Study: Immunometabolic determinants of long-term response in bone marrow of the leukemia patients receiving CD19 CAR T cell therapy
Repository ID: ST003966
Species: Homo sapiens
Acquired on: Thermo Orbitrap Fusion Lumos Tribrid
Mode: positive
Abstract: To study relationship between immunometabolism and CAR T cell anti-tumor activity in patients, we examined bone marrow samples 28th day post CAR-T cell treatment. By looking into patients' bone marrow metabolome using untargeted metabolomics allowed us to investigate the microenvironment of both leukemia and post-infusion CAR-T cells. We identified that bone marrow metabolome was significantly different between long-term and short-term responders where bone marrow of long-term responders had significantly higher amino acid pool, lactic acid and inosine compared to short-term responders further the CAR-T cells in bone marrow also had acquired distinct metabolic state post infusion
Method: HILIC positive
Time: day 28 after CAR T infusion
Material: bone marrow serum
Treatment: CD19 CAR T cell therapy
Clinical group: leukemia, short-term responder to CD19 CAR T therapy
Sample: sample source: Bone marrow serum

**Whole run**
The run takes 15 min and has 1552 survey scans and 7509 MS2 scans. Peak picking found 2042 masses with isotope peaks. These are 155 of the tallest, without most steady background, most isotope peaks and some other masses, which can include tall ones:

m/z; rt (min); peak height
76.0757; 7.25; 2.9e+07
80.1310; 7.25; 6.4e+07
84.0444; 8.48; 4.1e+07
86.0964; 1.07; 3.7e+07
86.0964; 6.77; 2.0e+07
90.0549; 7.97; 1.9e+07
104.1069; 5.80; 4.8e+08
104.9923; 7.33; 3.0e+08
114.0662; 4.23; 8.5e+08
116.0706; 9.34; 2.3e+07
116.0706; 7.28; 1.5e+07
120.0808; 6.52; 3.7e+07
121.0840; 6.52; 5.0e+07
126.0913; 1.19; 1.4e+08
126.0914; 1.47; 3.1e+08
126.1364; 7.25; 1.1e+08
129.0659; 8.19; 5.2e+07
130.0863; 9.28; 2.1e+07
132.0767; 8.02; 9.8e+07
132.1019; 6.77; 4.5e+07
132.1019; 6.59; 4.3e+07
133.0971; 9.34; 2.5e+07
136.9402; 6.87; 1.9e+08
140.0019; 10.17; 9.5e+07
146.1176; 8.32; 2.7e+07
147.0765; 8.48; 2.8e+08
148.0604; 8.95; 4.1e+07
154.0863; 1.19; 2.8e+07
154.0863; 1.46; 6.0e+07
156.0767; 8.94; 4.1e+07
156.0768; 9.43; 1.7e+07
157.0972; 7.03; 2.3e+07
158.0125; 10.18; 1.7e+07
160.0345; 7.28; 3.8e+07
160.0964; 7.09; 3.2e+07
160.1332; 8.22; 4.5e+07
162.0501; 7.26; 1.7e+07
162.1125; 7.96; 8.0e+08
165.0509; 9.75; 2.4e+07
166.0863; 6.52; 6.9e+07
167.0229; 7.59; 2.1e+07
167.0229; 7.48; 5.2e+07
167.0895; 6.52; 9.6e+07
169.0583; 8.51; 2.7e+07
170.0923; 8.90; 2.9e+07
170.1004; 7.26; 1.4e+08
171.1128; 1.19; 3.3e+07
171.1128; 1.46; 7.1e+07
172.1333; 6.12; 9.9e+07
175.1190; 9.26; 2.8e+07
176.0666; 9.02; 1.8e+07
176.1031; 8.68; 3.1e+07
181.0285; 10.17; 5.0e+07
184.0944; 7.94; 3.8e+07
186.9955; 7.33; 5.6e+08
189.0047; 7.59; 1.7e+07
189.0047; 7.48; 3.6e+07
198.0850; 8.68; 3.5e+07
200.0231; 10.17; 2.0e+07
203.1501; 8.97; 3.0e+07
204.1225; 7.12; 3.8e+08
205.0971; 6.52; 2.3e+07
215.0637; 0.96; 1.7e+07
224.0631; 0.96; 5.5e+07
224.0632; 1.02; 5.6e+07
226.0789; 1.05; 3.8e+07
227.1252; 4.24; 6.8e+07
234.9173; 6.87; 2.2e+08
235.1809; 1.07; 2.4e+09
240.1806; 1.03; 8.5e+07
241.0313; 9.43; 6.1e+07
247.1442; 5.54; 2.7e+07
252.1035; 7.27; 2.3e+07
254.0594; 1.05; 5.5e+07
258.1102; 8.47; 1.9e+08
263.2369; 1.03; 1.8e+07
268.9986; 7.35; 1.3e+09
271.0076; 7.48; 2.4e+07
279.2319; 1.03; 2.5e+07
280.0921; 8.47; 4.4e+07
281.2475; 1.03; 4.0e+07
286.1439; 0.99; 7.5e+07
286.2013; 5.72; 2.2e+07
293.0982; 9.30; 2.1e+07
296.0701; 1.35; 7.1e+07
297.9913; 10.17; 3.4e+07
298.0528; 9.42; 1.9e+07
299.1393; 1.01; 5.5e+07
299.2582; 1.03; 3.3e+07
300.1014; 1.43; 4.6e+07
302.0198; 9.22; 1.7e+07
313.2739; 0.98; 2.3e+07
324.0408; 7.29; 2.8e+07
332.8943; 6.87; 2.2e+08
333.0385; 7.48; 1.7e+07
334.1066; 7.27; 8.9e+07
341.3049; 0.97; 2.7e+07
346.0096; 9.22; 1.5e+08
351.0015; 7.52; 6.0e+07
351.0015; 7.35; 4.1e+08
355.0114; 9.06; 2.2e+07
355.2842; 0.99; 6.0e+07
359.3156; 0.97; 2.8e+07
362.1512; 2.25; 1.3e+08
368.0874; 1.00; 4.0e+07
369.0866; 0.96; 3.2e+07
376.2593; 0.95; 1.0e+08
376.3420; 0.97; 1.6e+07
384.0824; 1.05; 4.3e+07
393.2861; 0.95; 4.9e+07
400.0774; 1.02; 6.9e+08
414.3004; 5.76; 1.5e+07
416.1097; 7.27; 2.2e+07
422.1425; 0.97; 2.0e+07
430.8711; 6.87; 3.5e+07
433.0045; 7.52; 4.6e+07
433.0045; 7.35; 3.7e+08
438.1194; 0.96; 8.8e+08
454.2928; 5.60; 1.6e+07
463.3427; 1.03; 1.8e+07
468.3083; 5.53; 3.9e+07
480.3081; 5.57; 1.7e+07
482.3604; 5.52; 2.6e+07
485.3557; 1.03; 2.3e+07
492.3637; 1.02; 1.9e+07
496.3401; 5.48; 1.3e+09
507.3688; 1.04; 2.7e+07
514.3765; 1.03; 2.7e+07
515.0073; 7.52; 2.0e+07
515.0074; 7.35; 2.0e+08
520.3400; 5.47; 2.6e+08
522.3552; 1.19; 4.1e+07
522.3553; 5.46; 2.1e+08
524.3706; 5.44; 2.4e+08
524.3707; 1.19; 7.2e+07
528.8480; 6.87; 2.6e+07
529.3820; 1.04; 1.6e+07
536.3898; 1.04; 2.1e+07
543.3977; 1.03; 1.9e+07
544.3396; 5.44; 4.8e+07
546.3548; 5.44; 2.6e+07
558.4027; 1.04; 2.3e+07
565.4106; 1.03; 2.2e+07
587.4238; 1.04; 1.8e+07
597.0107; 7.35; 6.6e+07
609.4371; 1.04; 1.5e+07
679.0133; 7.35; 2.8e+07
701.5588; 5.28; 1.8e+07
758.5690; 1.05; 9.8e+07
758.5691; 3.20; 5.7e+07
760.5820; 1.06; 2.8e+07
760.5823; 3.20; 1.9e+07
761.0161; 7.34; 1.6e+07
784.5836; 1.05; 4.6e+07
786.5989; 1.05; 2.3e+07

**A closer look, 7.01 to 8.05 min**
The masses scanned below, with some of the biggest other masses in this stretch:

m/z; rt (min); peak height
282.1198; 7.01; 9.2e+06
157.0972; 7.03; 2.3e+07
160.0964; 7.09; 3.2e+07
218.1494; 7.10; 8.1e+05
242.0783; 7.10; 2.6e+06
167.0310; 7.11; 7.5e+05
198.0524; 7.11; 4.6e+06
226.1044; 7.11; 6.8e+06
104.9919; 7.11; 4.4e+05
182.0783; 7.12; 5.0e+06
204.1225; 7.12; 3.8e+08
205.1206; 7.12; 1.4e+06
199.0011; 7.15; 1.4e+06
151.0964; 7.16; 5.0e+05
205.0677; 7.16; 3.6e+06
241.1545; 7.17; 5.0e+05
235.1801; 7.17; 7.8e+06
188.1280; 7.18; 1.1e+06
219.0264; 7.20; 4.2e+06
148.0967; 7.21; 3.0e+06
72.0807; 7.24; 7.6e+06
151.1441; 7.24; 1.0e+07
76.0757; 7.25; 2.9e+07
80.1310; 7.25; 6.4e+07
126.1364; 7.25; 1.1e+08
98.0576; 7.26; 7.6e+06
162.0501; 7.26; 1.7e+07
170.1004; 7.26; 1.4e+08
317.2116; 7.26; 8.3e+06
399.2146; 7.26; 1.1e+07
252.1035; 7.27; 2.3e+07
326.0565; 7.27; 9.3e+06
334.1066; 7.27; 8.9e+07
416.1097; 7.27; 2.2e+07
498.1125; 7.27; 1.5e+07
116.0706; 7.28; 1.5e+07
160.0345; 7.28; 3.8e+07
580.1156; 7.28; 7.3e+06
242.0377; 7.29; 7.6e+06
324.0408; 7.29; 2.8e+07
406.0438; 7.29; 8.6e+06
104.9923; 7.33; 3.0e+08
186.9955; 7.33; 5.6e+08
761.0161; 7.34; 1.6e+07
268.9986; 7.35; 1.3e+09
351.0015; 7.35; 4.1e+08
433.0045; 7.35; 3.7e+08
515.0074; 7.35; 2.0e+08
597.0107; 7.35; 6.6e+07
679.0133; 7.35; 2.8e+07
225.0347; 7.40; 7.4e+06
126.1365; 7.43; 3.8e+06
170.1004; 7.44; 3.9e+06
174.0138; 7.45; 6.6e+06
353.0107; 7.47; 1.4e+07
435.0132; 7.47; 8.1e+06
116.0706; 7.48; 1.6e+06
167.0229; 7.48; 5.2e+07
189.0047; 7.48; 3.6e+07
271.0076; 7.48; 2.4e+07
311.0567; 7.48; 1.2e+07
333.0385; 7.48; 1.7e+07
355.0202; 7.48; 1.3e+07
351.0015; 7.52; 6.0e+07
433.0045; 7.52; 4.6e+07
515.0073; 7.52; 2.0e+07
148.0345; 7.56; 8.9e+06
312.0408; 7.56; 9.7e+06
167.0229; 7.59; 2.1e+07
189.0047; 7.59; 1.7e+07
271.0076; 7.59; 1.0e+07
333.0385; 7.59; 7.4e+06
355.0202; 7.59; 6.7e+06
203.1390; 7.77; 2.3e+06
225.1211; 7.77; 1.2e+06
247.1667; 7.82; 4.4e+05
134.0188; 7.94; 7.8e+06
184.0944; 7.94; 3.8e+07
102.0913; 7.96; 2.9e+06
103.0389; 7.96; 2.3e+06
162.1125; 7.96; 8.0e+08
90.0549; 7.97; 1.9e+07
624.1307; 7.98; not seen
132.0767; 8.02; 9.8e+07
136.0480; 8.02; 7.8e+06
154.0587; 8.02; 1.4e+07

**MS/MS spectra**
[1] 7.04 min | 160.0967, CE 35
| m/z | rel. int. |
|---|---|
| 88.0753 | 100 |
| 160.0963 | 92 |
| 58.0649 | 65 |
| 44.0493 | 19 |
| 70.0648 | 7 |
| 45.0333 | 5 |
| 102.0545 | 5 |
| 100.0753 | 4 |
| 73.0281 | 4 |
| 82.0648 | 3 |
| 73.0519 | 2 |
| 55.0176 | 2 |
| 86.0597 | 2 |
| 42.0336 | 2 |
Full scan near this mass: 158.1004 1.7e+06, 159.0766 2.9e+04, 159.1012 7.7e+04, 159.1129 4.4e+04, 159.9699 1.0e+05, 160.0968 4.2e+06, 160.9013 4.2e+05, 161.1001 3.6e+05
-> Level 3: C7H13NO3 | [M+H]+ | Betonicine or isomer | [O-]C(=O)C1CC(O)C[N+]1(C)C.
Fragment ions: m/z 45.0333 C2H5O+ | m/z 58.0649 C3H8N+ | m/z 88.0753 C4H10NO+ (C3H4O2 lost) | m/z 160.0963 precursor

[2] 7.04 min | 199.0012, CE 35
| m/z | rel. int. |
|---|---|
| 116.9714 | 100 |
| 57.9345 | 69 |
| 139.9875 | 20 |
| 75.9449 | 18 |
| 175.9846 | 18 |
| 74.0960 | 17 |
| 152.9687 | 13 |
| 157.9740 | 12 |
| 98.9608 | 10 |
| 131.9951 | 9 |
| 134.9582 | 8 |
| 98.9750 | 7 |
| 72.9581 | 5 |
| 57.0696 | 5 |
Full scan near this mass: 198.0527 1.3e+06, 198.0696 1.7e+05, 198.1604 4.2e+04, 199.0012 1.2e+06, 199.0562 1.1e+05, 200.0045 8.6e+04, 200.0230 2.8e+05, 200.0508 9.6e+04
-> Reads as inorganic or metal-containing ion.

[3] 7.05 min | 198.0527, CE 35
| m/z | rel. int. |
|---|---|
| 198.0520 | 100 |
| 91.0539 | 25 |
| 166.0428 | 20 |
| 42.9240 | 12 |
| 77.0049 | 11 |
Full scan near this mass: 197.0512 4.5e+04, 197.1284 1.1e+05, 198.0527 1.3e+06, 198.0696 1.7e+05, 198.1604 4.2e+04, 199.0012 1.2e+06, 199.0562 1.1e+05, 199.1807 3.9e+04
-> Comes out with scan 1, and the two masses fit one molecule, C7H13NO3, as [M+H]+ there and [M+K]+ here. That would make the ion C7H13KNO3+.

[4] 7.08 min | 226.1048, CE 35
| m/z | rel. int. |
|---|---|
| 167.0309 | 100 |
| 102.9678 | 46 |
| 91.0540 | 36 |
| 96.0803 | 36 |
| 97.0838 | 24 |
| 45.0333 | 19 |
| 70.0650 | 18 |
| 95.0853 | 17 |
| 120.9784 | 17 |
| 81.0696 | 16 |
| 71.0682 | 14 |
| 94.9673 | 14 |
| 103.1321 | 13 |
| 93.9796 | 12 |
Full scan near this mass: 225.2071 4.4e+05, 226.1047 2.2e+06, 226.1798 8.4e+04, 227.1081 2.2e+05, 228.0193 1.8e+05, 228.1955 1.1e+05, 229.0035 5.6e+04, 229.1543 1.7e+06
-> [M+Na]+ of C9H17NO4; best candidate, uncertain: Acetylcarnitine, CC(=O)OC(CC(=O)O)C[N+](C)(C)C.
Fragment ions: m/z 45.0333 C2H5O+ | m/z 70.0650 C4H8N+ | m/z 81.0696 C6H9+ | m/z 91.0540 C7H7+ | m/z 95.0853 C7H11+ | m/z 96.0803 C6H10N+ | m/z 167.0309 C6H8NaO4+ (C3H9N lost)
Structure candidates, most likely first: Acetylcarnitine, CC(=O)OC(CC(=O)O)C[N+](C)(C)C as [M+Na]+ 0.59 | C[N+](C)(C)CC(CC(=O)[O-])CC(=O)O as [M+Na]+ (in silico) 0.03 | none of these 0.38

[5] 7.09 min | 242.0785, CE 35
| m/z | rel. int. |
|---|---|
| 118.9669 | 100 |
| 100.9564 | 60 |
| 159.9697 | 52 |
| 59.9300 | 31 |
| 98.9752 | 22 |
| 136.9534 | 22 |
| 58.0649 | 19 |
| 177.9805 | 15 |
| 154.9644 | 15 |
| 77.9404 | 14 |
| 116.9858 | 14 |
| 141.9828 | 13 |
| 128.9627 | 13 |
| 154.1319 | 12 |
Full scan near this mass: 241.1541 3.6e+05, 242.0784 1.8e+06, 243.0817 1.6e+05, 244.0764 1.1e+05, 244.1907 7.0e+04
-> Comes out with scan 4, and together they fit one molecule, C9H17NO4, as [M+Na]+ there and [M+K]+ here. The ion is then C9H17KNO4+.

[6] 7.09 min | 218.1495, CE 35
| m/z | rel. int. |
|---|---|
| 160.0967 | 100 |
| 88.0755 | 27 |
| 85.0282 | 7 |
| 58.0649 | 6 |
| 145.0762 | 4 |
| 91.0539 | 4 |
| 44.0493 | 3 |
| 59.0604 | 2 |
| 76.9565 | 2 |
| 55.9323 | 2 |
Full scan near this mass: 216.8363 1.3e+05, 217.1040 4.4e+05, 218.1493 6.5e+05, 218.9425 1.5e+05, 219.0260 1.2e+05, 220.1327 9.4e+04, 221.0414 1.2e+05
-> Tentative composition C9H20N3O3+.
Fragment ions: m/z 58.0649 C3H8N+ | m/z 85.0282 C4H5O2+ | m/z 88.0755 C4H10NO+ | m/z 160.0967 C7H14NO3+ (C2H6N2 lost)

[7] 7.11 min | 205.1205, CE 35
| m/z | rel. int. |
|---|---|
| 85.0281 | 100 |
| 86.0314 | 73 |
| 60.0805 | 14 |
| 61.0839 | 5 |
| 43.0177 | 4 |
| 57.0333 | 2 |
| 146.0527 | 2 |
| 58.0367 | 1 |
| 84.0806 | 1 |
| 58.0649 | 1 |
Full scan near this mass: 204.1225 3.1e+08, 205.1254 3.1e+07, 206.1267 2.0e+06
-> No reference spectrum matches. No confident formula. Low-mass fragments fit 85.0281 C4H5O2+, 60.0805 C3H10N+. Often a marker: 85.0281 (the acylcarnitine marker); isomers are possible. The spectrum may be mixed.

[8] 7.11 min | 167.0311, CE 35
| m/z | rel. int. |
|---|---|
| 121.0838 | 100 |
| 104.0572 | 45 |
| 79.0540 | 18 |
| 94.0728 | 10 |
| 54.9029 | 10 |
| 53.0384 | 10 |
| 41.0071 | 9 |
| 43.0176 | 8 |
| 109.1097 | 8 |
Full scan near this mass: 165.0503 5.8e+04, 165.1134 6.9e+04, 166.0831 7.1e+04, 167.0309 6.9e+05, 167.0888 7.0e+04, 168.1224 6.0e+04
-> Comes out with scan 4, which has this ion among its fragments, so it may be a piece broken off in the ion source. Going by this scan only: Tentative composition C6H8NaO4+. This ion alone may not settle the call. Some main peaks are unassigned, so the spectrum may be mixed.

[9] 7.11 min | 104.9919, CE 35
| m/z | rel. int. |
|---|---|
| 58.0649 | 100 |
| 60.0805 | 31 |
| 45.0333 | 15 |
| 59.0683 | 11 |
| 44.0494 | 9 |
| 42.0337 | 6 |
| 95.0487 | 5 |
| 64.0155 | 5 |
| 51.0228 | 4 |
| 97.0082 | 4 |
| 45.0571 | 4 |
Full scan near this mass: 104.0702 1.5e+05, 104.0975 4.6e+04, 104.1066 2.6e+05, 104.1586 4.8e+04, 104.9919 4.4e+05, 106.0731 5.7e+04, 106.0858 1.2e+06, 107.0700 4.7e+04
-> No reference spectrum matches. No confident formula.

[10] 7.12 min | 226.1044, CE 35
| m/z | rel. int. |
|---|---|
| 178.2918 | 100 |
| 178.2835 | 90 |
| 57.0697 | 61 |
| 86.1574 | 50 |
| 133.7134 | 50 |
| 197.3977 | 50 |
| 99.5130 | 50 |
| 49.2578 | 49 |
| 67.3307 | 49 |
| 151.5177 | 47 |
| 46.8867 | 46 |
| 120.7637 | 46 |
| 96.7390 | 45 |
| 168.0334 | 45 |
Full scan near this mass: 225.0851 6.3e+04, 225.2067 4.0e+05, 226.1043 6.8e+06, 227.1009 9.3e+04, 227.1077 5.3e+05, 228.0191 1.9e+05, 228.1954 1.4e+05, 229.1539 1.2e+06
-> Ion formula C9H17NNaO4+; adduct and structure open. This ion alone may not settle the call. Some main peaks are unassigned, so the spectrum may be mixed.

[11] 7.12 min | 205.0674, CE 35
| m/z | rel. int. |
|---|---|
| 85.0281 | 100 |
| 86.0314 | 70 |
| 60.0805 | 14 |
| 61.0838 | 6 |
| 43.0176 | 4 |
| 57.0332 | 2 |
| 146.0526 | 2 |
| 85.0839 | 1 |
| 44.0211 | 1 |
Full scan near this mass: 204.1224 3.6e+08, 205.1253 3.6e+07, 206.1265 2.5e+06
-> [M+Na]+ of C6H14O6; probably Mannitol, OCC(O)C(O)C(O)C(O)CO or a near isomer. The spectrum may be mixed.
Fragment ions: m/z 43.0176 C2H3O+ | m/z 85.0281 C4H5O2+

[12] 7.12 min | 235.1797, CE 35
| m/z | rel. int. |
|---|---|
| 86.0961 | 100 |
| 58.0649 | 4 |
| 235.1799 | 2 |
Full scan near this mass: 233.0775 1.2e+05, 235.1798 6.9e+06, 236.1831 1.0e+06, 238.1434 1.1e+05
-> C14H23N2O+; most likely C14H22N2O as [M+H]+. No structure assigned.
Fragment ions: m/z 86.0961 C5H12N+ | m/z 235.1799 precursor

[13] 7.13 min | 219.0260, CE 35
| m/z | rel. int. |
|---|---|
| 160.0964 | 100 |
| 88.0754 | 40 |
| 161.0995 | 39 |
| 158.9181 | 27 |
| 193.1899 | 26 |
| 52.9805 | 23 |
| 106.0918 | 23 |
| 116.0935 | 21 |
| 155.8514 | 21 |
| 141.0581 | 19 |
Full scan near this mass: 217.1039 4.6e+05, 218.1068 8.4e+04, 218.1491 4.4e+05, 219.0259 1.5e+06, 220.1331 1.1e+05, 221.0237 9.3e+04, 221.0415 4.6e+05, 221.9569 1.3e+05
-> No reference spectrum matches. No confident formula.

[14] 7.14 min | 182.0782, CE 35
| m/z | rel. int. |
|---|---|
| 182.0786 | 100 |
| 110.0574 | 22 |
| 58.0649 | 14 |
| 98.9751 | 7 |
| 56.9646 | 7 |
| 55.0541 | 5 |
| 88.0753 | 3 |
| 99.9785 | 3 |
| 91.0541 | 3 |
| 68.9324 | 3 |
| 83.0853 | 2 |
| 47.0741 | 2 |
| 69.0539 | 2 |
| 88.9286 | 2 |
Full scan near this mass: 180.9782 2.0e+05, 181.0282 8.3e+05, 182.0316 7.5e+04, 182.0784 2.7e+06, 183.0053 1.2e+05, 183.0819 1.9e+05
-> Appears at about the same time as scan 1, and together they fit one molecule, C7H13NO3, as [M+H]+ there and [M+Na]+ here. [M+Na]+ of C7H13NO3; best candidate, uncertain: Betonicine, C[N+]1(C)CC(O)CC1C(=O)[O-]. This ion alone may not settle the call.
Fragment ions: m/z 55.0541 C4H7+ | m/z 58.0649 C3H8N+ | m/z 83.0853 C6H11+ (CH2NNaO3 lost) | m/z 88.0753 C4H10NO+ (C3H3NaO2 lost) | m/z 91.0541 C7H7+ | m/z 110.0574 C4H9NNaO+ (C3H4O2 lost) | m/z 182.0786 precursor

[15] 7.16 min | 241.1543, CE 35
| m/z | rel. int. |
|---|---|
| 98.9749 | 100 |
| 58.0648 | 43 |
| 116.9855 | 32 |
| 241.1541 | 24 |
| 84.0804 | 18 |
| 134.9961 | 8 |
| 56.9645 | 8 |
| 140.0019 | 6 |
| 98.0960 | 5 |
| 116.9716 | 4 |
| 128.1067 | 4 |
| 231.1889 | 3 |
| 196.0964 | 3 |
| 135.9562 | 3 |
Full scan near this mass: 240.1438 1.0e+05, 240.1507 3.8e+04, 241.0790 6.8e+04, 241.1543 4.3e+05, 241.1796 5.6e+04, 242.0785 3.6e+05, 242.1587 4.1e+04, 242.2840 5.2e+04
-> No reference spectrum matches. No confident formula. Low-mass fragments fit 98.0960 C6H12N+, 84.0804 C5H10N+, 58.0648 C3H8N+. Often a marker: 84.0804 (lysine or pipecolate immonium); isomers are possible.

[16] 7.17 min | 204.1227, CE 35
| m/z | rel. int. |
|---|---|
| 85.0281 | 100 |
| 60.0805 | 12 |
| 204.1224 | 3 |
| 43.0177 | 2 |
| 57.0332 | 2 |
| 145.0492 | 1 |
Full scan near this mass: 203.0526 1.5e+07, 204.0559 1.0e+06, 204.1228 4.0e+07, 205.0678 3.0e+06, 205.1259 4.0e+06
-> Appears at about the same time as scan 4, and together they fit one molecule, C9H17NO4, as [M+Na]+ there and [M+H]+ here. That would make the ion C9H18NO4+.
Fragment ions: m/z 60.0805 C3H10N+ | m/z 85.0281 C4H5O2+ | m/z 204.1224 precursor

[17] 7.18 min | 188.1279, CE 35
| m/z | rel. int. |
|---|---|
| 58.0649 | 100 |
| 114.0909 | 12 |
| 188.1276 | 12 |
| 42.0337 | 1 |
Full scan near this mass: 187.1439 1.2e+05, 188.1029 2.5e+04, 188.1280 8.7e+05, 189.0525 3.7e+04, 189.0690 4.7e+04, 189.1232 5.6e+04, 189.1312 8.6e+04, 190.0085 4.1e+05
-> Ion formula C9H18NO3+; adduct and structure open.
Fragment ions: m/z 58.0649 C3H8N+ | m/z 114.0909 C6H12NO+ (C3H6O2 lost) | m/z 188.1276 precursor

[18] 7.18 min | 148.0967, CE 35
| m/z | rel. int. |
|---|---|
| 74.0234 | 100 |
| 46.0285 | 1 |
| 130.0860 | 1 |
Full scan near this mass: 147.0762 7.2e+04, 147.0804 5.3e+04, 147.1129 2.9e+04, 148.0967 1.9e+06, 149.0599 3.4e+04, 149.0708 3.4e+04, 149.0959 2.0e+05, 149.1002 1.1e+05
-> Ion formula C6H14NO3+; adduct and structure open.
Fragment ions: m/z 74.0234 C2H4NO2+ (C4H10O lost)

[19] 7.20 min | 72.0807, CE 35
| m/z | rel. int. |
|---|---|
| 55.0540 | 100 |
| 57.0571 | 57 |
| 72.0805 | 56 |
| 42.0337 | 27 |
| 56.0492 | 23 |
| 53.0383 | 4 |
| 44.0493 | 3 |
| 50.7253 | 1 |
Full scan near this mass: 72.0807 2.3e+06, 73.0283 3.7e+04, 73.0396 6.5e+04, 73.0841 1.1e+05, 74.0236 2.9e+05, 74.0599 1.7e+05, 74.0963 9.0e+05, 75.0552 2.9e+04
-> Ion formula C4H10N+; adduct and structure open. Possibly formed in the source.
Fragment ions: m/z 42.0337 C2H4N+ (C2H6 lost) | m/z 55.0540 C4H7+ (NH3 lost) | m/z 56.0492 C3H6N+ (CH4 lost) | m/z 72.0805 precursor

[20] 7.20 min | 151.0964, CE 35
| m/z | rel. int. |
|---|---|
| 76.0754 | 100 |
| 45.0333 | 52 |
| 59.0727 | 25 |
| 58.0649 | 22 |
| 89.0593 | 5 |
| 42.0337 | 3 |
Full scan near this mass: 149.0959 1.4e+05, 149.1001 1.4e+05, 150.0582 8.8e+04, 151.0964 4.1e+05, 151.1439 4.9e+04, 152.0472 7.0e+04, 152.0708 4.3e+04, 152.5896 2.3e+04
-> Tentative composition C6H15O4+. Some main peaks are unassigned, so the spectrum may be mixed.

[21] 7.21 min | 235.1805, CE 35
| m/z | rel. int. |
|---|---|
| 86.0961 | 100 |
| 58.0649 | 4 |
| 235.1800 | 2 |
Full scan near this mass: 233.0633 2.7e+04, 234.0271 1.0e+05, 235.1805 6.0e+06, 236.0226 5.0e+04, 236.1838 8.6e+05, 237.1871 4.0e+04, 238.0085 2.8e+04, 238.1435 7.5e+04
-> C14H23N2O+; most likely C14H22N2O as [M+H]+. No structure assigned.
Fragment ions: m/z 58.0649 C3H8N+ | m/z 86.0961 C5H12N+ | m/z 235.1800 precursor

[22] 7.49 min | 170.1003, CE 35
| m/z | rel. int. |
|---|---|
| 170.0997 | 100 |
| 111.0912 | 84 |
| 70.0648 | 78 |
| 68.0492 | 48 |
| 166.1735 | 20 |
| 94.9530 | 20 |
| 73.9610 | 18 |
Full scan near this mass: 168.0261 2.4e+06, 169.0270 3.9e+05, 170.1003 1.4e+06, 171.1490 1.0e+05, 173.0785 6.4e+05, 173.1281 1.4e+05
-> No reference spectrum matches. No confident formula. Low-mass fragments fit 70.0648 C4H8N+, 68.0492 C4H6N+. Often a marker: 70.0648 (proline immonium); isomers are possible.

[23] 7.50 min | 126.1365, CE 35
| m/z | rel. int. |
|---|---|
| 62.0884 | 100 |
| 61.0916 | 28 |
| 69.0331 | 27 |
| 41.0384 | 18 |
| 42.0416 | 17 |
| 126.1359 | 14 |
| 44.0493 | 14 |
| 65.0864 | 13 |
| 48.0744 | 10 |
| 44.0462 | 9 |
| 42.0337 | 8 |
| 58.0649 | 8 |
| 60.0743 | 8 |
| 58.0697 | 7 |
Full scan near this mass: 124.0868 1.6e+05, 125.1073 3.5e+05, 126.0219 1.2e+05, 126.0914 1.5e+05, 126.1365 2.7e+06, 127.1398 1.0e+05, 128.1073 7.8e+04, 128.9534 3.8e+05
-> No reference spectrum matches. No confident formula.

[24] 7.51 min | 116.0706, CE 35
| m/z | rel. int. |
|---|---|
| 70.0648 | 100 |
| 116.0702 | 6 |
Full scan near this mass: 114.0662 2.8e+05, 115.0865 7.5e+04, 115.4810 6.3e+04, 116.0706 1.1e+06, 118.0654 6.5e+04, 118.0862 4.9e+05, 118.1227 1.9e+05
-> Likely Proline, O=C(O)C1CCCN1 (C5H9NO2, [M+H]+). A better scan would help confirm this.
Fragment ions: m/z 70.0648 C4H8N+ pyrrolinium (proline/pyrrolidine immonium) | m/z 116.0702 precursor
Structure candidates for C5H9NO2 [M+H]+, most likely first: Proline, O=C(O)C1CCCN1 0.75 | none of these 0.25

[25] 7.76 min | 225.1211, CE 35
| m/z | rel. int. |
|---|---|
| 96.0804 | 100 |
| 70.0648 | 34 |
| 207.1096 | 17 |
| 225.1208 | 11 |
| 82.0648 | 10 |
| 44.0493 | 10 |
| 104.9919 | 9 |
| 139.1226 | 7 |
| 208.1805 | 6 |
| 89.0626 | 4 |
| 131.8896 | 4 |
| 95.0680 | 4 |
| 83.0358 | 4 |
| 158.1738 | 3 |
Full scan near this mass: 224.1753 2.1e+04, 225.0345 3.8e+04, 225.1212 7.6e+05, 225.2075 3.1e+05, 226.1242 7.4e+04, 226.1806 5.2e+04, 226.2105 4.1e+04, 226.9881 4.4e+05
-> [M+Na]+ of C9H18N2O3; best candidate, uncertain: N-Acetylisoputreanine, CC(=O)NCCCNCCCC(=O)O. This ion alone may not settle the call.
Fragment ions: m/z 44.0493 C2H6N+ | m/z 70.0648 C4H8N+ | m/z 82.0648 C5H8N+ | m/z 96.0804 C6H10N+ | m/z 139.1226 C8H15N2+ (CH3NaO3 lost) | m/z 207.1096 C9H16N2NaO2+ (H2O lost) | m/z 225.1208 precursor

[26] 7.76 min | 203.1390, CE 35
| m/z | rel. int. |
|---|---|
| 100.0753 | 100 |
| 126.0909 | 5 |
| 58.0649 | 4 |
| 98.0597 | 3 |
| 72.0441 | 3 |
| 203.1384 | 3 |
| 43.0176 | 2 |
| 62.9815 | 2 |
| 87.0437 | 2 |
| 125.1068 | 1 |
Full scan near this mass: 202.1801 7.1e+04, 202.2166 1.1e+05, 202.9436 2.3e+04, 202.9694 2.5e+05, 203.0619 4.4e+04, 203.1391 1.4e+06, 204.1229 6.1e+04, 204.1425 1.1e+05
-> Appears at about the same time as scan 25, and together they fit one molecule, C9H18N2O3, as [M+Na]+ there and [M+H]+ here. The ion is then C9H19N2O3+.
Fragment ions: m/z 58.0649 C3H8N+ | m/z 100.0753 C5H10NO+ | m/z 126.0909 C7H12NO+ (C2H7NO2 lost) | m/z 203.1384 precursor
Structure candidates for C9H18N2O3 [M+H]+, most likely first: N-Acetylisoputreanine, CC(=O)NCCCNCCCC(=O)O 0.56 | none of these 0.44

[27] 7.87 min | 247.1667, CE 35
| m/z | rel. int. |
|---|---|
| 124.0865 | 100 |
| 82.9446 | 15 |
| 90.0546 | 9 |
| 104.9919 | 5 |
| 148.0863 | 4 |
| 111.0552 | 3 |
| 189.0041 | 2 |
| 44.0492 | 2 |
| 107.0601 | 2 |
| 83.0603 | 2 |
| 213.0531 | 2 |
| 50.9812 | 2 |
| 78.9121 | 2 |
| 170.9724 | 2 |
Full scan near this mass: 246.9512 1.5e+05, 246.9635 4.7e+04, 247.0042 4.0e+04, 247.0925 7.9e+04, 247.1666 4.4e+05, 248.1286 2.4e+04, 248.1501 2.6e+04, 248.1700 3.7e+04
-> Ion formula C12H19N6+; adduct and structure open.
Fragment ions: m/z 124.0865 C6H10N3+ | m/z 148.0863 C8H10N3+ (C4H9N3 lost)

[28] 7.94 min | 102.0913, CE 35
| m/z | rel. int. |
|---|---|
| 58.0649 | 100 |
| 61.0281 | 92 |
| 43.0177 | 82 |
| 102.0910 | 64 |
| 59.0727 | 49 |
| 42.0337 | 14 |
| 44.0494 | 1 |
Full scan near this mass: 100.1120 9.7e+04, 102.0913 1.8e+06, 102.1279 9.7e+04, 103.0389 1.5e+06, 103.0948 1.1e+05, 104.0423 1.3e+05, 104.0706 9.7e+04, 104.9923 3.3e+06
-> Ion formula C5H12NO+; adduct and structure open. Possibly formed in the source.
Fragment ions: m/z 42.0337 C2H4N+ (C3H8O lost) | m/z 43.0177 C2H3O+ (C3H9N lost) | m/z 58.0649 C3H8N+ (C2H4O lost) | m/z 102.0910 precursor

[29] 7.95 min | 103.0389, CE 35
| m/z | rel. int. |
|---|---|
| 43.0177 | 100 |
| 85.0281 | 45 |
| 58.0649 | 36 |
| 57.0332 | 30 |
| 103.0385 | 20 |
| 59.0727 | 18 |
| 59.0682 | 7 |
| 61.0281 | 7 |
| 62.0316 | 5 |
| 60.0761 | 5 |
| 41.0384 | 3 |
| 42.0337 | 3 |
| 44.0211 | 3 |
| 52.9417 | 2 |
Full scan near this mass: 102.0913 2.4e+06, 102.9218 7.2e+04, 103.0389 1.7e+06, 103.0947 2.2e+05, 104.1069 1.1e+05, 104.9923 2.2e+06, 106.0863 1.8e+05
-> Ion formula C4H7O3+; adduct and structure open. Possibly formed in the source.
Fragment ions: m/z 43.0177 C2H3O+ (C2H4O2 lost) | m/z 57.0332 C3H5O+ (CH2O2 lost) | m/z 61.0281 C2H5O2+ (C2H2O lost) | m/z 85.0281 C4H5O2+ (H2O lost) | m/z 103.0385 precursor

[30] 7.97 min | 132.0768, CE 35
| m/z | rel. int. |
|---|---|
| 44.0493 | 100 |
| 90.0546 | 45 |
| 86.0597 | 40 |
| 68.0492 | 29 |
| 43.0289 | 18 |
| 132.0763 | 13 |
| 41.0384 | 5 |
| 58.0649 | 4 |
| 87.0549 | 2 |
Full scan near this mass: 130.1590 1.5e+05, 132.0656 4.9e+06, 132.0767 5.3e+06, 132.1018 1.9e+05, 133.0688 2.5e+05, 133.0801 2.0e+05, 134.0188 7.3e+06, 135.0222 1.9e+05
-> C4H9N3O2, seen as [M+H]+. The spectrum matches Creatine, CN(CC(=O)O)C(=N)N (MSI level 2).
Fragment ions: m/z 44.0493 C2H6N+ (C2H4N2O2 lost) | m/z 87.0549 C3H7N2O+ (CH3NO lost) | m/z 90.0546 C3H8NO2+ (CH2N2 lost) | m/z 132.0763 precursor

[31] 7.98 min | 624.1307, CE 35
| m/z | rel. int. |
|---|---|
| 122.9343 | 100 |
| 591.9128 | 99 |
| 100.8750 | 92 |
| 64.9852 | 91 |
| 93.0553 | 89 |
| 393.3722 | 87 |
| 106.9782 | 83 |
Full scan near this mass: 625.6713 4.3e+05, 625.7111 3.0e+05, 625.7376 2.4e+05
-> Reads as inorganic or metal-containing ion.

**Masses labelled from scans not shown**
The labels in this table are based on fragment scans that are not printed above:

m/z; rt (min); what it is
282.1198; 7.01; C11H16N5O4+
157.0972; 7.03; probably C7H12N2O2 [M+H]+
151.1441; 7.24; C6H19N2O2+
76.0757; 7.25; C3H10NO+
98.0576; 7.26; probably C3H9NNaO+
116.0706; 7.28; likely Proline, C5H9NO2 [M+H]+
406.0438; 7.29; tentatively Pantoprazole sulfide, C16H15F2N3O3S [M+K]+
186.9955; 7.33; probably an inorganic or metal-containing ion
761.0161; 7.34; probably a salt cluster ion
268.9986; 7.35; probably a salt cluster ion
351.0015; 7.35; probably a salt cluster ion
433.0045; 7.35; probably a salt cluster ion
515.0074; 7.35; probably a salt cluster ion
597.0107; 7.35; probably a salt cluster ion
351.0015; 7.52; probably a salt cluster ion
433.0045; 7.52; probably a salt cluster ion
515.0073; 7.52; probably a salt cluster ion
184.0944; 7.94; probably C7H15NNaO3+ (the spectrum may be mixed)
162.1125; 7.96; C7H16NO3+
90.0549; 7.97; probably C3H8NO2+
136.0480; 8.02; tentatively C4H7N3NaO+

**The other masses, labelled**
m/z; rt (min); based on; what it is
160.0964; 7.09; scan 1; tentatively Betonicine or an isomer, C7H13NO3 [M+H]+
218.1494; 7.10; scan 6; tentatively C9H20N3O3+
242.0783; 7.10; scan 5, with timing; probably [M+K]+ of the molecule that gives 226.1044 (tentatively Acetylcarnitine)
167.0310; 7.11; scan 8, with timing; C6H8NaO4+, probably an in-source fragment of the molecule that gives 226.1044 (tentatively Acetylcarnitine)
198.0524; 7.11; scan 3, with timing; probably [M+K]+ of the molecule that gives 160.0964 (tentatively Betonicine or an isomer)
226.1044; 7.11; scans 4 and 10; tentatively Acetylcarnitine, C9H17NO4 [M+Na]+
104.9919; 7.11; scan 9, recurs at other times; not assigned (perhaps background, or a peak's tail)
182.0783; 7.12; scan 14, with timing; probably [M+Na]+ of the molecule that gives 160.0964 (tentatively Betonicine or an isomer)
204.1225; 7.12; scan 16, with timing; probably [M+H]+ of the molecule that gives 226.1044 (tentatively Acetylcarnitine)
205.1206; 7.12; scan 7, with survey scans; probably an isotope peak of 204.1225
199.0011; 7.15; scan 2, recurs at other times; probably an inorganic or metal-containing ion (perhaps background, or a peak's tail)
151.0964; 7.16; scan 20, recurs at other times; tentatively C6H15O4+ (the spectrum may be mixed) (perhaps background, or a peak's tail)
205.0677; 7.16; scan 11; likely Mannitol or an isomer, C6H14O6 [M+Na]+ (the spectrum may be mixed)
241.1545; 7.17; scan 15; not assigned
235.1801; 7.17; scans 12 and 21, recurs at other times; probably C14H22N2O [M+H]+ (perhaps background, or a peak's tail)
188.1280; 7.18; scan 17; C9H18NO3+
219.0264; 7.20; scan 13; not assigned
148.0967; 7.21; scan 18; C6H14NO3+
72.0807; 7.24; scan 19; C4H10N+
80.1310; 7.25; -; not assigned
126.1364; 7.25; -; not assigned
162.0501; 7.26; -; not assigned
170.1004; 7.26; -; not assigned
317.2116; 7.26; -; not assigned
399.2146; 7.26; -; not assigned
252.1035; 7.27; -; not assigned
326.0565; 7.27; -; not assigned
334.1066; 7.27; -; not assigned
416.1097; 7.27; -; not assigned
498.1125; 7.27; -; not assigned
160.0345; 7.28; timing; probably [M+2Na-H]+ of the molecule that gives 116.0706 (likely Proline)
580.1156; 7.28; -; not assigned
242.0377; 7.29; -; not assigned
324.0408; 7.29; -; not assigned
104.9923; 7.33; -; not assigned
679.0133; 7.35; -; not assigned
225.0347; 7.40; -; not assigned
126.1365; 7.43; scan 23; not assigned
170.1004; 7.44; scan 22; not assigned
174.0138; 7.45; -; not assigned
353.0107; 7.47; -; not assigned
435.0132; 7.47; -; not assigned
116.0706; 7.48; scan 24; likely Proline, C5H9NO2 [M+H]+
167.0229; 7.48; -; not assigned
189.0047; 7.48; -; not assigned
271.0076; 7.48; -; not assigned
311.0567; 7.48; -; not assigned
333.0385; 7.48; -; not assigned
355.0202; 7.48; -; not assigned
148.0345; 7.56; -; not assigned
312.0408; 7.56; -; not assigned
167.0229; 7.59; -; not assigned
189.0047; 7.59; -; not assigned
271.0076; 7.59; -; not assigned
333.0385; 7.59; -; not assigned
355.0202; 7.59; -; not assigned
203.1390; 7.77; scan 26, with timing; probably [M+H]+ of the molecule that gives 225.1211 (tentatively N-Acetylisoputreanine)
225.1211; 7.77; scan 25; tentatively N-Acetylisoputreanine, C9H18N2O3 [M+Na]+
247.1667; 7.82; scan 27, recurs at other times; C12H19N6+ (perhaps background, or a peak's tail)
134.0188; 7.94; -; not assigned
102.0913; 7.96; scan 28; C5H12NO+
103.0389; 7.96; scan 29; C4H7O3+
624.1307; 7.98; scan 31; probably an inorganic or metal-containing ion (not in the survey scan, so doubtful)
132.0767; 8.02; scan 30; putatively Creatine, C4H9N3O2 [M+H]+
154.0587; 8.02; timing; probably [M+Na]+ of the molecule that gives 132.0767 (putatively Creatine)

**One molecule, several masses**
- At 7.09 min, 3 masses probably come from one molecule, tentatively Betonicine or an isomer (C7H13NO3): 160.0964 [M+H]+, 182.0783 [M+Na]+ and 198.0524 [M+K]+.
- At 7.11 min, 4 masses probably come from one molecule, tentatively Acetylcarnitine (C9H17NO4): 226.1044 [M+Na]+, 204.1225 [M+H]+, 242.0783 [M+K]+ and 167.0310 fragment.
- At 7.28 min, 2 masses probably come from one molecule, likely Proline (C5H9NO2): 116.0706 [M+H]+ and 160.0345 [M+2Na-H]+.
- At 7.77 min, 2 masses probably come from one molecule, tentatively N-Acetylisoputreanine (C9H18N2O3): 225.1211 [M+Na]+ and 203.1390 [M+H]+.
- At 8.02 min, 2 masses probably come from one molecule, putatively Creatine (C4H9N3O2): 132.0767 [M+H]+ and 154.0587 [M+Na]+.